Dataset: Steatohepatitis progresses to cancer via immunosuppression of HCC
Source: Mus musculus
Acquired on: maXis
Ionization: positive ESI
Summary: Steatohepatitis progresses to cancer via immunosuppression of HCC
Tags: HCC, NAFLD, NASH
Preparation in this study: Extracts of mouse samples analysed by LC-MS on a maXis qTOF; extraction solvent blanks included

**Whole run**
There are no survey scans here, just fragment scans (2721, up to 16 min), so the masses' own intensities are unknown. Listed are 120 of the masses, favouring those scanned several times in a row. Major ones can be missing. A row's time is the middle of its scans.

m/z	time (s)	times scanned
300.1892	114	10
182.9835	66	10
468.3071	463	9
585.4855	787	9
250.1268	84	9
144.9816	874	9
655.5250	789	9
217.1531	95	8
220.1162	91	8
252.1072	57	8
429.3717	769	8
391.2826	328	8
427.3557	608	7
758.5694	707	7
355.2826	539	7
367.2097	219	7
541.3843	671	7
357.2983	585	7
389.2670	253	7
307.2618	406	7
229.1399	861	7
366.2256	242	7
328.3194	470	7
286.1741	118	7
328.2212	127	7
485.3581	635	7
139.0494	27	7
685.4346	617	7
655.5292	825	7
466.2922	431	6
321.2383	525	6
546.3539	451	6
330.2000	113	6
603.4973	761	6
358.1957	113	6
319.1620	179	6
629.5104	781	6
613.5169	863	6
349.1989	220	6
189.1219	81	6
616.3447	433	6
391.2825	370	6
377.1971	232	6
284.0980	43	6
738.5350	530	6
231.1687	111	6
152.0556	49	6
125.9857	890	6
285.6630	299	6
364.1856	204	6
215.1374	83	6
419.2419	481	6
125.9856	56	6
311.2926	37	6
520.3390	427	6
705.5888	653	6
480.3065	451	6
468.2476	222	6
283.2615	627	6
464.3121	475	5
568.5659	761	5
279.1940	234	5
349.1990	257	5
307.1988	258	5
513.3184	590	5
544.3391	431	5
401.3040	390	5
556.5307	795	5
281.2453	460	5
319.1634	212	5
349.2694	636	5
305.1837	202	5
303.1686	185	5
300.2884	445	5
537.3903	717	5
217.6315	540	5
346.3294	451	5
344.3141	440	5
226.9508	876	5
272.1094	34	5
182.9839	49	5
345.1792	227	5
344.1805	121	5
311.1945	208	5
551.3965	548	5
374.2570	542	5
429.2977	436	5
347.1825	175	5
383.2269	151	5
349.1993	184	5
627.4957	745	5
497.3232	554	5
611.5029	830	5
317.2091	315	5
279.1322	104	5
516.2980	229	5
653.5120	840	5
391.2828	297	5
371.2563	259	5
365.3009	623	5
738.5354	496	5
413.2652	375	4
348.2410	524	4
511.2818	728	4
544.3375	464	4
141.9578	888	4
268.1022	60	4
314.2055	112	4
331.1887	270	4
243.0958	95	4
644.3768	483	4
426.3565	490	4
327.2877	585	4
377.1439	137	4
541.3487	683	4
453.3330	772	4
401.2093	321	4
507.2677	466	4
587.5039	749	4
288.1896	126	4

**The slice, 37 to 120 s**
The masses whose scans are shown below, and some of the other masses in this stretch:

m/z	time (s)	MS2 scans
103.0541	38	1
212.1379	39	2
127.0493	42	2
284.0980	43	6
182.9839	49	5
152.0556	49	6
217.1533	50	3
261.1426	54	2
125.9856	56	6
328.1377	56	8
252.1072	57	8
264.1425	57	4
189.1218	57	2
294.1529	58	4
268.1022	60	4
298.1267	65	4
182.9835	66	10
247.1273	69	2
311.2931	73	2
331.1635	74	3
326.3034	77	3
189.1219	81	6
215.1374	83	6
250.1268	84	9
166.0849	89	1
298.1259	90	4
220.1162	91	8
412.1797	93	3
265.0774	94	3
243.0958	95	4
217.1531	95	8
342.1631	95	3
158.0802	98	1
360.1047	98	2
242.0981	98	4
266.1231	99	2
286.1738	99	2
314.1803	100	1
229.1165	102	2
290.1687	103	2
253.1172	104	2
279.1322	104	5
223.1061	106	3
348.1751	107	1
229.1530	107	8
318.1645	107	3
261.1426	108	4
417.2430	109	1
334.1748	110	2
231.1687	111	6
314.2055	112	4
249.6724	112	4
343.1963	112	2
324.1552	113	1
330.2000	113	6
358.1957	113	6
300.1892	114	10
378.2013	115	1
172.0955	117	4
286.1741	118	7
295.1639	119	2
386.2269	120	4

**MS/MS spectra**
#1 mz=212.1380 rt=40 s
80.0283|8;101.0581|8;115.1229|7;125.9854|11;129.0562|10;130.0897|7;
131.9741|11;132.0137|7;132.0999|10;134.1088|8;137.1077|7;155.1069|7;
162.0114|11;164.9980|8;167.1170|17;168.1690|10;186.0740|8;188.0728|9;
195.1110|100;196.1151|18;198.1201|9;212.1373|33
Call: Composition C10H18N3O2+; not identified further. A better scan would help confirm this.
Annotated peaks:
m/z 212.1373 C10H18N3O2+ precursor
m/z 195.1110 C10H15N2O2+
m/z 167.1170 C9H15N2O+
m/z 155.1069 C9H15O2+
m/z 137.1077 C8H13N2+
m/z 132.0999 C6H14NO2+
m/z 115.1229 C6H15N2+
Ranked candidates for C10H17N3O2 [M+H]+:
0.25 NCCCC1NC(=O)C2CCCN2C1=O
0.75 other

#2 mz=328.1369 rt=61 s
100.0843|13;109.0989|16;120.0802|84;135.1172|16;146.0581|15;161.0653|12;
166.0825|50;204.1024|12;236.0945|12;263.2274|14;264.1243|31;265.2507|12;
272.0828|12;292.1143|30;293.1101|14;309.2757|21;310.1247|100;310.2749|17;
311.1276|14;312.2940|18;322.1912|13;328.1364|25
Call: C15H22NO7+; most likely C15H21NO7 as [M+H]+. No structure assigned.
Annotated peaks:
m/z 328.1364 C15H22NO7+ precursor
m/z 310.1247 C15H20NO6+
m/z 292.1143 C15H18NO5+
m/z 264.1243 C14H18NO4+
m/z 204.1024 C12H14NO2+
m/z 146.0581 C9H8NO+
m/z 135.1172 C10H15+
m/z 120.0802 C8H10N+
m/z 109.0989 C8H13+

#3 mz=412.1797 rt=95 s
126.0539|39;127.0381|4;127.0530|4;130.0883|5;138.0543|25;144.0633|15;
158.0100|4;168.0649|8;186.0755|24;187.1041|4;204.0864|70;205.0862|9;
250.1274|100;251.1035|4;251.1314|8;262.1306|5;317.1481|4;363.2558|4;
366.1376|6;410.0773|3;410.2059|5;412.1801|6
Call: C16H30NO11+; most likely C16H29NO11 as [M+H]+. No structure assigned. Class: Organooxygen compounds.
Annotated peaks:
m/z 412.1801 C16H30NO11+ precursor
m/z 366.1376 C14H24NO10+
m/z 250.1274 C10H20NO6+
m/z 205.0862 C12H13O3+
m/z 204.0864 C8H14NO5+
m/z 186.0755 C8H12NO4+
m/z 168.0649 C8H10NO3+
m/z 144.0633 C6H10NO3+
m/z 138.0543 C7H8NO2+
m/z 127.0381 C6H7O3+
m/z 126.0539 C6H8NO2+
Ranked candidates for C16H29NO11 [M+H]+:
0.16 CCOC1OC(CO)C(O)C(OC2OC(CO)C(O)C(O)C2O)C1NC(C)=O (in silico)
0.03 CCOC1OC(CO)C(O)C(OC2OC(CO)C(O)C(O)C2NC(C)=O)C1O
0.81 other

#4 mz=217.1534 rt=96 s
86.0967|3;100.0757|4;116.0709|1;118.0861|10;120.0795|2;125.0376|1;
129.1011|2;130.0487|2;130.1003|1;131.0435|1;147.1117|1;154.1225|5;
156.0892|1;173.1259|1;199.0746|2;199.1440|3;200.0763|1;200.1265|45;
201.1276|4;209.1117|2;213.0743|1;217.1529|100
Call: C10H21N2O3+; most likely C10H20N2O3 as [M+H]+. No structure assigned.
Annotated peaks:
m/z 217.1529 C10H21N2O3+ precursor
m/z 200.1265 C10H18NO3+
m/z 199.1440 C10H19N2O2+
m/z 154.1225 C9H16NO+
m/z 129.1011 C6H13N2O+
m/z 120.0795 C8H10N+
m/z 118.0861 C5H12NO2+
m/z 100.0757 C5H10NO+
m/z 86.0967 C5H12N+
Ranked candidates for C10H20N2O3 [M+H]+:
0.34 2-(5-aminopentanoylamino)-3-methylbutanoic acid, CC(C)C(NC(=O)CCCCN)C(=O)O
0.66 other

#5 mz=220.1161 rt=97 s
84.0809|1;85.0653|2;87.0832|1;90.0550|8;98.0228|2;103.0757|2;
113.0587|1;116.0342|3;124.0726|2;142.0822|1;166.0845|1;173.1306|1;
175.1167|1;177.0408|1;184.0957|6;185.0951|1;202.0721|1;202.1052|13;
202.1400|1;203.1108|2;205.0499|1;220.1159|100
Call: Tentative: pantothenic acid (C9H17NO5, [M+H]+), CC(C)(CO)C(O)C(=O)NCCC(=O)O, or a close isomer. Class: Organic oxygen compounds > Organooxygen compounds.
Annotated peaks:
m/z 220.1159 C9H18NO5+ precursor
m/z 202.1052 C9H16NO4+
m/z 184.0957 C9H14NO3+
m/z 116.0342 C4H6NO3+
m/z 113.0587 C6H9O2+
m/z 103.0757 C5H11O2+
m/z 98.0228 C4H4NO2+
m/z 90.0550 C3H8NO2+
m/z 85.0653 C5H9O+

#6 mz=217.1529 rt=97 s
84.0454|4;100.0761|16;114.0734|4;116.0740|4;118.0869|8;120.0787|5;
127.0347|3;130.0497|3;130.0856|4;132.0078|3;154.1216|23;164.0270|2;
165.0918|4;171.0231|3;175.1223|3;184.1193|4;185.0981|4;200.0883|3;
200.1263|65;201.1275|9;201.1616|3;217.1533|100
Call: C10H21N2O3+; most likely C10H20N2O3 as [M+H]+. No structure assigned. Class: Carboxylic acids and derivatives.
Annotated peaks:
m/z 217.1533 C10H21N2O3+ precursor
m/z 200.1263 C10H18NO3+
m/z 154.1216 C9H16NO+
m/z 130.0856 C6H12NO2+
m/z 130.0497 C5H8NO3+
m/z 120.0787 C8H10N+
m/z 118.0869 C5H12NO2+
m/z 100.0761 C5H10NO+
m/z 84.0454 C4H6NO+
Ranked candidates for C10H20N2O3 [M+H]+:
0.34 2-(5-aminopentanoylamino)-3-methylbutanoic acid, CC(C)C(NC(=O)CCCCN)C(=O)O
0.66 other

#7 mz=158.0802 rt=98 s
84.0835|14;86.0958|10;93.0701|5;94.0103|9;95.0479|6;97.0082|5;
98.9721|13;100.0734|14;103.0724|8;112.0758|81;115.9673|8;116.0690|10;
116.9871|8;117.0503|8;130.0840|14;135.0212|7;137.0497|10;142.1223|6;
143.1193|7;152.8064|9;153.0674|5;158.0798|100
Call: Composition C7H12NO3+; not identified further.
Annotated peaks:
m/z 158.0798 C7H12NO3+ precursor
m/z 130.0840 C6H12NO2+
m/z 116.0690 C5H10NO2+
m/z 112.0758 C6H10NO+
m/z 100.0734 C5H10NO+
m/z 95.0479 C6H7O+
m/z 86.0958 C5H12N+

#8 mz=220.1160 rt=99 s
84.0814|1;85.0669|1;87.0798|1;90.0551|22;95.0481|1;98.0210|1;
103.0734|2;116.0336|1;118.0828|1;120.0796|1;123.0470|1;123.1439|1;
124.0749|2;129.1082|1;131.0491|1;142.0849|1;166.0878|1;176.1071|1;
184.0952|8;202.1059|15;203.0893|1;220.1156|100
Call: pantothenic acid, C9H17NO5, [M+H]+, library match (level 2). SMILES CC(C)(CO)C(O)C(=O)NCCC(=O)O. (Organooxygen compounds).
Annotated peaks:
m/z 220.1156 C9H18NO5+ precursor
m/z 202.1059 C9H16NO4+
m/z 184.0952 C9H14NO3+
m/z 142.0849 C7H12NO2+
m/z 124.0749 C7H10NO+
m/z 116.0336 C4H6NO3+
m/z 103.0734 C5H11O2+
m/z 95.0481 C6H7O+
m/z 90.0551 C3H8NO2+
m/z 87.0798 C5H11O+

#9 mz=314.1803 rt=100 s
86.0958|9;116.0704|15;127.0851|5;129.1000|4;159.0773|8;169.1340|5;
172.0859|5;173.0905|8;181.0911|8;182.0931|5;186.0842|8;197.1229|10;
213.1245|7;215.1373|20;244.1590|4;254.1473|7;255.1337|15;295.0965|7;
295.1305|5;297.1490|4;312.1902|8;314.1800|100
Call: Low-mass fragments fit 116.0704 C5H10NO2+, 86.0958 C5H12N+. Possible markers: 86.0958 (leucine or isoleucine immonium).

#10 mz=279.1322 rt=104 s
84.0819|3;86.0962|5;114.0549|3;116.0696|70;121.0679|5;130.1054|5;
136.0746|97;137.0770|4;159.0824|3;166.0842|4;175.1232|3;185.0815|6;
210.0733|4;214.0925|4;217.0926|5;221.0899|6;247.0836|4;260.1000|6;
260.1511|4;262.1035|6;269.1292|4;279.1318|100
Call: Level 3: C14H18N2O4 | [M+H]+ | tyrosyl-proline or isomer | NC(Cc1ccc(O)cc1)C(=O)N1CCCC1C(=O)O.
Annotated peaks:
m/z 279.1318 C14H19N2O4+ precursor
m/z 262.1035 C14H16NO4+
m/z 136.0746 C8H10NO+
m/z 116.0696 C5H10NO2+
m/z 114.0549 C5H8NO2+
m/z 86.0962 C5H12N+
m/z 84.0819 C5H10N+

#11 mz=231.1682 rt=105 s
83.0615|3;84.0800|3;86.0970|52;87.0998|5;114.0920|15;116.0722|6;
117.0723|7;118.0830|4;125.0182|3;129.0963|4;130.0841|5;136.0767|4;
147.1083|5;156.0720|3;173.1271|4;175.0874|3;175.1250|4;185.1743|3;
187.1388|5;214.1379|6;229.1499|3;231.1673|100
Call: C11H23N2O3+; most likely C11H22N2O3 as [M+H]+. No structure assigned. Class: Carboxylic acids and derivatives.
Annotated peaks:
m/z 231.1673 C11H23N2O3+ precursor
m/z 173.1271 C8H17N2O2+
m/z 136.0767 C8H10NO+
m/z 130.0841 C6H12NO2+
m/z 114.0920 C6H12NO+
m/z 86.0970 C5H12N+
m/z 84.0800 C5H10N+
m/z 83.0615 C4H7N2+

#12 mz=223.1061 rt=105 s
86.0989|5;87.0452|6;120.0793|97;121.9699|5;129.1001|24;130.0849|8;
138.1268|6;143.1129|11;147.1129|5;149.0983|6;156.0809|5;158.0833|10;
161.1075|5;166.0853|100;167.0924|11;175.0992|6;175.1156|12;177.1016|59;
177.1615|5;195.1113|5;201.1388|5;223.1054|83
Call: Glycyl-phenylalanine, NCC(=O)NC(Cc1ccccc1)C(=O)O or a close isomer (C11H14N2O3, [M+H]+). Class: Carboxylic acids and derivatives.
Annotated peaks:
m/z 223.1054 C11H15N2O3+ precursor
m/z 195.1113 C10H15N2O2+
m/z 177.1016 C10H13N2O+
m/z 166.0853 C9H12NO2+
m/z 161.1075 C10H13N2+
m/z 130.0849 C6H12NO2+
m/z 120.0793 C8H10N+
m/z 87.0452 C4H7O2+

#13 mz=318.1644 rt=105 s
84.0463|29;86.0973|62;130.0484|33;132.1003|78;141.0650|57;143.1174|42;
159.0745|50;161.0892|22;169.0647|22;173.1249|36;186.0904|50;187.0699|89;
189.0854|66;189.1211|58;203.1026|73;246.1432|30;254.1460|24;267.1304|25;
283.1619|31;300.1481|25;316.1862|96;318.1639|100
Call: C13H24N3O6+; most likely C13H23N3O6 as [M+H]+. No structure assigned. A better scan would help confirm this.
Annotated peaks:
m/z 318.1639 C13H24N3O6+ precursor
m/z 246.1432 C10H20N3O4+
m/z 203.1026 C8H15N2O4+
m/z 189.1211 C8H17N2O3+
m/z 189.0854 C7H13N2O4+
m/z 187.0699 C7H11N2O4+
m/z 186.0904 C12H12NO+
m/z 169.0647 C12H9O+
m/z 159.0745 C6H11N2O3+
m/z 143.1174 C7H15N2O+
m/z 141.0650 C6H9N2O2+
m/z 132.1003 C6H14NO2+
m/z 130.0484 C5H8NO3+
m/z 86.0973 C5H12N+

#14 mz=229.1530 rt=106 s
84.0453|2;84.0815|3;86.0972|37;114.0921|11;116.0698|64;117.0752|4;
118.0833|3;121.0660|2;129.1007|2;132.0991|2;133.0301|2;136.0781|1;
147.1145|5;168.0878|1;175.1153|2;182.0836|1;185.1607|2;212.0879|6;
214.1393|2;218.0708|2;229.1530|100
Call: C11H21N2O3+; most likely C11H20N2O3 as [M+H]+. No structure assigned. Class: Carboxylic acids and derivatives.
Annotated peaks:
m/z 229.1530 C11H21N2O3+ precursor
m/z 116.0698 C5H10NO2+
m/z 114.0921 C6H12NO+
m/z 86.0972 C5H12N+
Ranked candidates for C11H20N2O3 [M+H]+:
0.18 H-Ile-Pro-OH, CCC(C)C(N)C(=O)N1CCCC1C(=O)O
0.14 Leucylproline, CC(C)CC(N)C(=O)N1CCCC1C(=O)O
0.68 other

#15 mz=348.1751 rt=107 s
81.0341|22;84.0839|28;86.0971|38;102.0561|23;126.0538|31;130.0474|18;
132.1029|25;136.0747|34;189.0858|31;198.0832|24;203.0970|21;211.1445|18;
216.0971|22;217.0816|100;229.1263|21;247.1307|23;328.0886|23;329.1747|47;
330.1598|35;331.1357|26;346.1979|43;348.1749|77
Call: C14H26N3O7+; most likely C14H25N3O7 as [M+H]+. No structure assigned. A better scan would help confirm this.
Annotated peaks:
m/z 348.1749 C14H26N3O7+ precursor
m/z 217.0816 C8H13N2O5+
m/z 216.0971 C8H14N3O4+
m/z 211.1445 C11H19N2O2+
m/z 189.0858 C7H13N2O4+
m/z 136.0747 C8H10NO+
m/z 132.1029 C6H14NO2+
m/z 126.0538 C6H8NO2+
m/z 102.0561 C4H8NO2+
m/z 86.0971 C5H12N+
m/z 81.0341 C5H5O+

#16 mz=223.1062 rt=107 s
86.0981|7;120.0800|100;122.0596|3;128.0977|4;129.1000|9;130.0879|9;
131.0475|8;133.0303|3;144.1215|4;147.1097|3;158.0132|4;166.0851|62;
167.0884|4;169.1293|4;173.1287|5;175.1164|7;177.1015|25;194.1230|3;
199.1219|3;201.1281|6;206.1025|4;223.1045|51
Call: Glycyl-phenylalanine, NCC(=O)NC(Cc1ccccc1)C(=O)O or a close isomer (C11H14N2O3, [M+H]+). Class: Carboxylic acids and derivatives.
Annotated peaks:
m/z 223.1045 C11H15N2O3+ precursor
m/z 177.1015 C10H13N2O+
m/z 166.0851 C9H12NO2+
m/z 131.0475 C9H7O+
m/z 120.0800 C8H10N+

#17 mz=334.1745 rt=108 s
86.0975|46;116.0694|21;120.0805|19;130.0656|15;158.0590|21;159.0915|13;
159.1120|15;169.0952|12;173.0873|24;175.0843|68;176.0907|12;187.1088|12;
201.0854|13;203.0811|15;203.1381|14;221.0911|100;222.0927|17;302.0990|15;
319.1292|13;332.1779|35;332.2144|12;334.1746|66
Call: Low-mass fragments fit 116.0694 C5H10NO2+, 86.0975 C5H12N+. Possible markers: 86.0975 (leucine or isoleucine immonium). Candidate ion formulas, none certain: C17H24N3O4+, score 0.25.

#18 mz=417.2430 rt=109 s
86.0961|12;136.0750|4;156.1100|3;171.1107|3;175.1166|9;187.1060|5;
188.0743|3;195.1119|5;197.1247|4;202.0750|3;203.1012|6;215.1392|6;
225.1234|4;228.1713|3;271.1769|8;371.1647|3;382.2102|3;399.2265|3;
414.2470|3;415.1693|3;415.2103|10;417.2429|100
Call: C17H33N6O6+; most likely C17H32N6O6 as [M+H]+. No structure assigned. Class: Polypeptides. A better scan would help confirm this.
Annotated peaks:
m/z 417.2429 C17H33N6O6+ precursor
m/z 382.2102 C17H28N5O5+
m/z 271.1769 C12H23N4O3+
m/z 225.1234 C11H17N2O3+
m/z 215.1392 C10H19N2O3+
m/z 197.1247 C5H17N4O4+
m/z 195.1119 C10H15N2O2+
m/z 187.1060 C8H15N2O3+
m/z 175.1166 C6H15N4O2+
m/z 136.0750 C8H10NO+
m/z 86.0961 C5H12N+

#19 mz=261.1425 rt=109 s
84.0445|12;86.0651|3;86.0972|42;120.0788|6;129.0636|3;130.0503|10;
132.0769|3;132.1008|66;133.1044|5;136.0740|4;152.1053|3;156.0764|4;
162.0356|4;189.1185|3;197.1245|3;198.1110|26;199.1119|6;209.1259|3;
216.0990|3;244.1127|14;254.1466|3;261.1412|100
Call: [M+H]+ of C11H20N2O5. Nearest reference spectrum gamma-Glutamylleucine, C(CC(C)C)(NC(=O)CCC(N)C(=O)O)C(=O)O; the fit is partial, so an isomer is as likely. (Organic acids and derivatives > Carboxylic acids and derivatives).
Annotated peaks:
m/z 261.1412 C11H21N2O5+ precursor
m/z 198.1110 C10H16NO3+
m/z 152.1053 C9H14NO+
m/z 132.1008 C6H14NO2+
m/z 130.0503 C5H8NO3+
m/z 86.0972 C5H12N+
m/z 84.0445 C4H6NO+

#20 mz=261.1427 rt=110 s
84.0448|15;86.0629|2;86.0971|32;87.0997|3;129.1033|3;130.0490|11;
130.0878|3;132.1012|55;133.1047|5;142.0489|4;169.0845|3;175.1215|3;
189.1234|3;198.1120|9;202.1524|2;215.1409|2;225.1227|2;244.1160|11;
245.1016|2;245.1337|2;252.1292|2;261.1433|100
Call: Formula C11H20N2O5, ion [M+H]+. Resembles gamma-Glutamylleucine (CC(C)CC(NC(=O)CCC(N)C(=O)O)C(=O)O) but not peak for peak; possibly an isomer.
Annotated peaks:
m/z 261.1433 C11H21N2O5+ precursor
m/z 244.1160 C11H18NO5+
m/z 198.1120 C10H16NO3+
m/z 169.0845 C9H13O3+
m/z 142.0489 C6H8NO3+
m/z 132.1012 C6H14NO2+
m/z 130.0490 C5H8NO3+
m/z 86.0971 C5H12N+
m/z 84.0448 C4H6NO+

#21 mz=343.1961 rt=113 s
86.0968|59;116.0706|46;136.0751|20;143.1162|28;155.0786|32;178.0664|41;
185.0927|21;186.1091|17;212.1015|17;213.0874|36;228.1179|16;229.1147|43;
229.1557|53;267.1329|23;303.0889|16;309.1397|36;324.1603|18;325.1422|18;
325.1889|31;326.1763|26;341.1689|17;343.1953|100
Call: Ion formula probably C15H27N4O5+. A better scan would help confirm this.
Annotated peaks:
m/z 343.1953 C15H27N4O5+ precursor
m/z 325.1889 C15H25N4O4+
m/z 267.1329 C13H19N2O4+
m/z 229.1147 C10H17N2O4+
m/z 213.0874 C9H13N2O4+
m/z 212.1015 C9H14N3O3+
m/z 185.0927 C8H13N2O3+
m/z 143.1162 C7H15N2O+
m/z 136.0751 C8H10NO+
m/z 116.0706 C5H10NO2+
m/z 86.0968 C5H12N+

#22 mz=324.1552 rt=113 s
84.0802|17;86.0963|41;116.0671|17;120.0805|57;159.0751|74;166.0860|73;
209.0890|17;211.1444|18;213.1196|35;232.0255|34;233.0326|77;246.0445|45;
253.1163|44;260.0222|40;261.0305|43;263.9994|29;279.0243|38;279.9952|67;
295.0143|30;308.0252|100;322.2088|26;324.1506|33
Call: Composition C15H22N3O5+; not identified further. A better scan would help confirm this. Some main peaks are unassigned, so the spectrum may be mixed.

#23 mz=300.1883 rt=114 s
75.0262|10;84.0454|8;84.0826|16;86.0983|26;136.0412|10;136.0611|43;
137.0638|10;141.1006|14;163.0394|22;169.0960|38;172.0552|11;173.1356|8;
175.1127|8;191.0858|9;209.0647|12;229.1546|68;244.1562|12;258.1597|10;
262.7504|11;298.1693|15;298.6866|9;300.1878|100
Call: C14H26N3O4+; most likely C14H25N3O4 as [M+H]+. No structure assigned. A better scan would help confirm this.
Annotated peaks:
m/z 300.1878 C14H26N3O4+ precursor
m/z 229.1546 C11H21N2O3+
m/z 175.1127 C12H15O+
m/z 169.0960 C8H13N2O2+
m/z 163.0394 C9H7O3+
m/z 141.1006 C7H13N2O+
m/z 136.0611 C4H10NO4+
m/z 84.0454 C4H6NO+
Ranked candidates for C14H25N3O4 [M+H]+:
0.09 Ala-Pro-Ile, CCC(C)C(NC(=O)C1CCCN1C(=O)C(C)N)C(=O)O
0.04 Ala-Pro-Leu, CC(C)CC(NC(=O)C1CCCN1C(=O)C(C)N)C(=O)O
0.87 other

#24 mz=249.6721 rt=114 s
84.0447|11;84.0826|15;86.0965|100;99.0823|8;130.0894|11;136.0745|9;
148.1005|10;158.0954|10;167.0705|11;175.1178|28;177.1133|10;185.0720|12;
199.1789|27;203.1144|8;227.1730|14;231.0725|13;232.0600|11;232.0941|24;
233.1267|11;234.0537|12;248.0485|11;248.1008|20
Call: Not annotated.

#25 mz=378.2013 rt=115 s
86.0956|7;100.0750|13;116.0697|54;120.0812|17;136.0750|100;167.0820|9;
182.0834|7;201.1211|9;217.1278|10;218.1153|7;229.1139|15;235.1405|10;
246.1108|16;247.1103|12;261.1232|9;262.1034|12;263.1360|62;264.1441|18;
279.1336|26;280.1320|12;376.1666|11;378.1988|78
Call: [M+H]+ of C19H27N3O5; a weak lead is Val-Tyr-Pro, CC(C)C(N)C(=O)NC(Cc1ccc(O)cc1)C(=O)N1CCCC1C(=O)O or something close to it.
Annotated peaks:
m/z 378.1988 C19H28N3O5+ precursor
m/z 280.1320 C18H18NO2+
m/z 279.1336 C14H19N2O4+
m/z 263.1360 C14H19N2O3+
m/z 262.1034 C14H16NO4+
m/z 261.1232 C14H17N2O3+
m/z 247.1103 C18H15O+
m/z 246.1108 C14H16NO3+
m/z 218.1153 C13H16NO2+
m/z 201.1211 C9H17N2O3+
m/z 167.0820 C8H11N2O2+
m/z 136.0750 C8H10NO+
m/z 120.0812 C8H10N+
m/z 116.0697 C5H10NO2+
m/z 100.0750 C5H10NO+
m/z 86.0956 C5H12N+
Ranked candidates for C19H27N3O5 [M+H]+:
0.13 Val-Tyr-Pro, CC(C)C(N)C(=O)NC(Cc1ccc(O)cc1)C(=O)N1CCCC1C(=O)O
0.11 NCCCCC(=O)NC(Cc1ccc(O)cc1)C(=O)N1CCCC1C(=O)O (in silico)
0.07 Tyr-Val-Pro, CC(C)C(NC(=O)C(N)Cc1ccc(O)cc1)C(=O)N1CCCC1C(=O)O
0.69 other

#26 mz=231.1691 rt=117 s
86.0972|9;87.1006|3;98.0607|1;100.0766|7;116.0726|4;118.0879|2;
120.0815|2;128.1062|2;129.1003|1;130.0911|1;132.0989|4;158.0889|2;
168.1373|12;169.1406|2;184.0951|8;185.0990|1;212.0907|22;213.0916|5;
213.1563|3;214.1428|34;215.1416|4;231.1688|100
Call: C11H23N2O3+; most likely C11H22N2O3 as [M+H]+. No structure assigned. Class: Carboxylic acids and derivatives.
Annotated peaks:
m/z 231.1688 C11H23N2O3+ precursor
m/z 214.1428 C11H20NO3+
m/z 213.1563 C11H21N2O2+
m/z 168.1373 C10H18NO+
m/z 128.1062 C7H14NO+
m/z 120.0815 C8H10N+
m/z 100.0766 C5H10NO+
m/z 86.0972 C5H12N+
Ranked candidates for C11H22N2O3 [M+H]+:
0.36 2-(5-aminopentanoylamino)-4-methylpentanoic acid, CC(C)CC(NC(=O)CCCCN)C(=O)O
0.03 2-(5-aminopentanoylamino)-3-methylpentanoic acid, CCC(C)C(NC(=O)CCCCN)C(=O)O (in silico)
0.61 other

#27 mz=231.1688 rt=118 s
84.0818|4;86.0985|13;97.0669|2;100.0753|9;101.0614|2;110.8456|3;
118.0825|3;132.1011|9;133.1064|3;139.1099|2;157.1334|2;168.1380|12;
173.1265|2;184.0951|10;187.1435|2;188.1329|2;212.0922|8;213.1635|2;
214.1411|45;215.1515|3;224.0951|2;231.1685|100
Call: C11H23N2O3+; most likely C11H22N2O3 as [M+H]+. No structure assigned. Class: Carboxylic acids and derivatives.
Annotated peaks:
m/z 231.1685 C11H23N2O3+ precursor
m/z 214.1411 C11H20NO3+
m/z 187.1435 C9H19N2O2+
m/z 173.1265 C8H17N2O2+
m/z 168.1380 C10H18NO+
m/z 157.1334 C8H17N2O+
m/z 139.1099 C9H15O+
m/z 132.1011 C6H14NO2+
m/z 100.0753 C5H10NO+
m/z 84.0818 C5H10N+
Ranked candidates for C11H22N2O3 [M+H]+:
0.36 2-(5-aminopentanoylamino)-4-methylpentanoic acid, CC(C)CC(NC(=O)CCCCN)C(=O)O
0.03 2-(5-aminopentanoylamino)-3-methylpentanoic acid, CCC(C)C(NC(=O)CCCCN)C(=O)O (in silico)
0.61 other

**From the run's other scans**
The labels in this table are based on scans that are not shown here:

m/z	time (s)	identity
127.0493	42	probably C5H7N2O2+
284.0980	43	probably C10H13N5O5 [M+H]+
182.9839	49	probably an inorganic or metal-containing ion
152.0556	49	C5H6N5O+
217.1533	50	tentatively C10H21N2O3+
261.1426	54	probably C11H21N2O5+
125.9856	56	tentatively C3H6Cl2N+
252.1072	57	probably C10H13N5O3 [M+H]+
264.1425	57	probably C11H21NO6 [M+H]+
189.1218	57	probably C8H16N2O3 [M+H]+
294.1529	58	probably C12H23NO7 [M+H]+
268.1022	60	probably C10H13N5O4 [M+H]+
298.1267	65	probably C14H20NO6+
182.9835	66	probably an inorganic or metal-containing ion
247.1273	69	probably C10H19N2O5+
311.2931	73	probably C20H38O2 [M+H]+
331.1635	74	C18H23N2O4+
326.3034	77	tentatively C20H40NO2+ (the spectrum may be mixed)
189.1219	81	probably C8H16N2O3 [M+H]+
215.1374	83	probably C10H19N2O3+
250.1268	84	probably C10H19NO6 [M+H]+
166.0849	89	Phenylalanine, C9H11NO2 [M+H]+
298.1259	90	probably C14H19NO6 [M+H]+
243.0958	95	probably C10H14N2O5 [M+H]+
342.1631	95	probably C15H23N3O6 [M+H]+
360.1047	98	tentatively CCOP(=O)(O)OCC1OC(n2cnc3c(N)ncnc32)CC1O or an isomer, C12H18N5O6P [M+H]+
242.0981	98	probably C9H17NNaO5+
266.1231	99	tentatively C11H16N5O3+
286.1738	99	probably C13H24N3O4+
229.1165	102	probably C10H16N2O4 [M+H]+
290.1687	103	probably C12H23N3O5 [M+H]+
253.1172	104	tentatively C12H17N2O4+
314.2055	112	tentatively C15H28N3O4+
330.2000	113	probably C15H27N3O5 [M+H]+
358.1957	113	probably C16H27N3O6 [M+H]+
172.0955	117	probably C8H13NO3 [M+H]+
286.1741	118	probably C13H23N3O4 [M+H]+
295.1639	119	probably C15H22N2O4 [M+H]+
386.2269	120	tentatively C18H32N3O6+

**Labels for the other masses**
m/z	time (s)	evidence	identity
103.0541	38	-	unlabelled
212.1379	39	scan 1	probably C10H18N3O2+
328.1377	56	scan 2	probably C15H21NO7 [M+H]+
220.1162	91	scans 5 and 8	putatively pantothenic acid, C9H17NO5 [M+H]+
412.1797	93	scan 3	probably C16H29NO11 [M+H]+
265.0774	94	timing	probably [M+Na]+ of the molecule that gives 243.0958 (C10H14N2O5)
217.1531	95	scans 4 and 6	probably C10H20N2O3 [M+H]+
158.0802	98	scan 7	C7H12NO3+
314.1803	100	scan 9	unlabelled
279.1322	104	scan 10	tentatively tyrosyl-proline or an isomer, C14H18N2O4 [M+H]+
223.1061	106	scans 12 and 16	Glycyl-phenylalanine or an isomer, C11H14N2O3 [M+H]+
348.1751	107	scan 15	probably C14H25N3O7 [M+H]+
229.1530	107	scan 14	probably C11H20N2O3 [M+H]+
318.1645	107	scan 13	probably C13H23N3O6 [M+H]+
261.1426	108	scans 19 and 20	tentatively gamma-Glutamylleucine or an isomer, C11H20N2O5 [M+H]+
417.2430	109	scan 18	probably C17H32N6O6 [M+H]+
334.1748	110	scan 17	unlabelled
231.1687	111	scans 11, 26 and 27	probably C11H22N2O3 [M+H]+
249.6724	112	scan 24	unlabelled
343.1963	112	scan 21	tentatively C15H27N4O5+
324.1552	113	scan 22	probably C15H22N3O5+ (the spectrum may be mixed)
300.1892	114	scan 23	probably C14H25N3O4 [M+H]+
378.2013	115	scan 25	tentatively Val-Tyr-Pro or an isomer, C19H27N3O5 [M+H]+

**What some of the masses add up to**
- At 95 s, 2 masses probably come from one molecule, C10H14N2O5: 243.0958 [M+H]+ and 265.0774 [M+Na]+.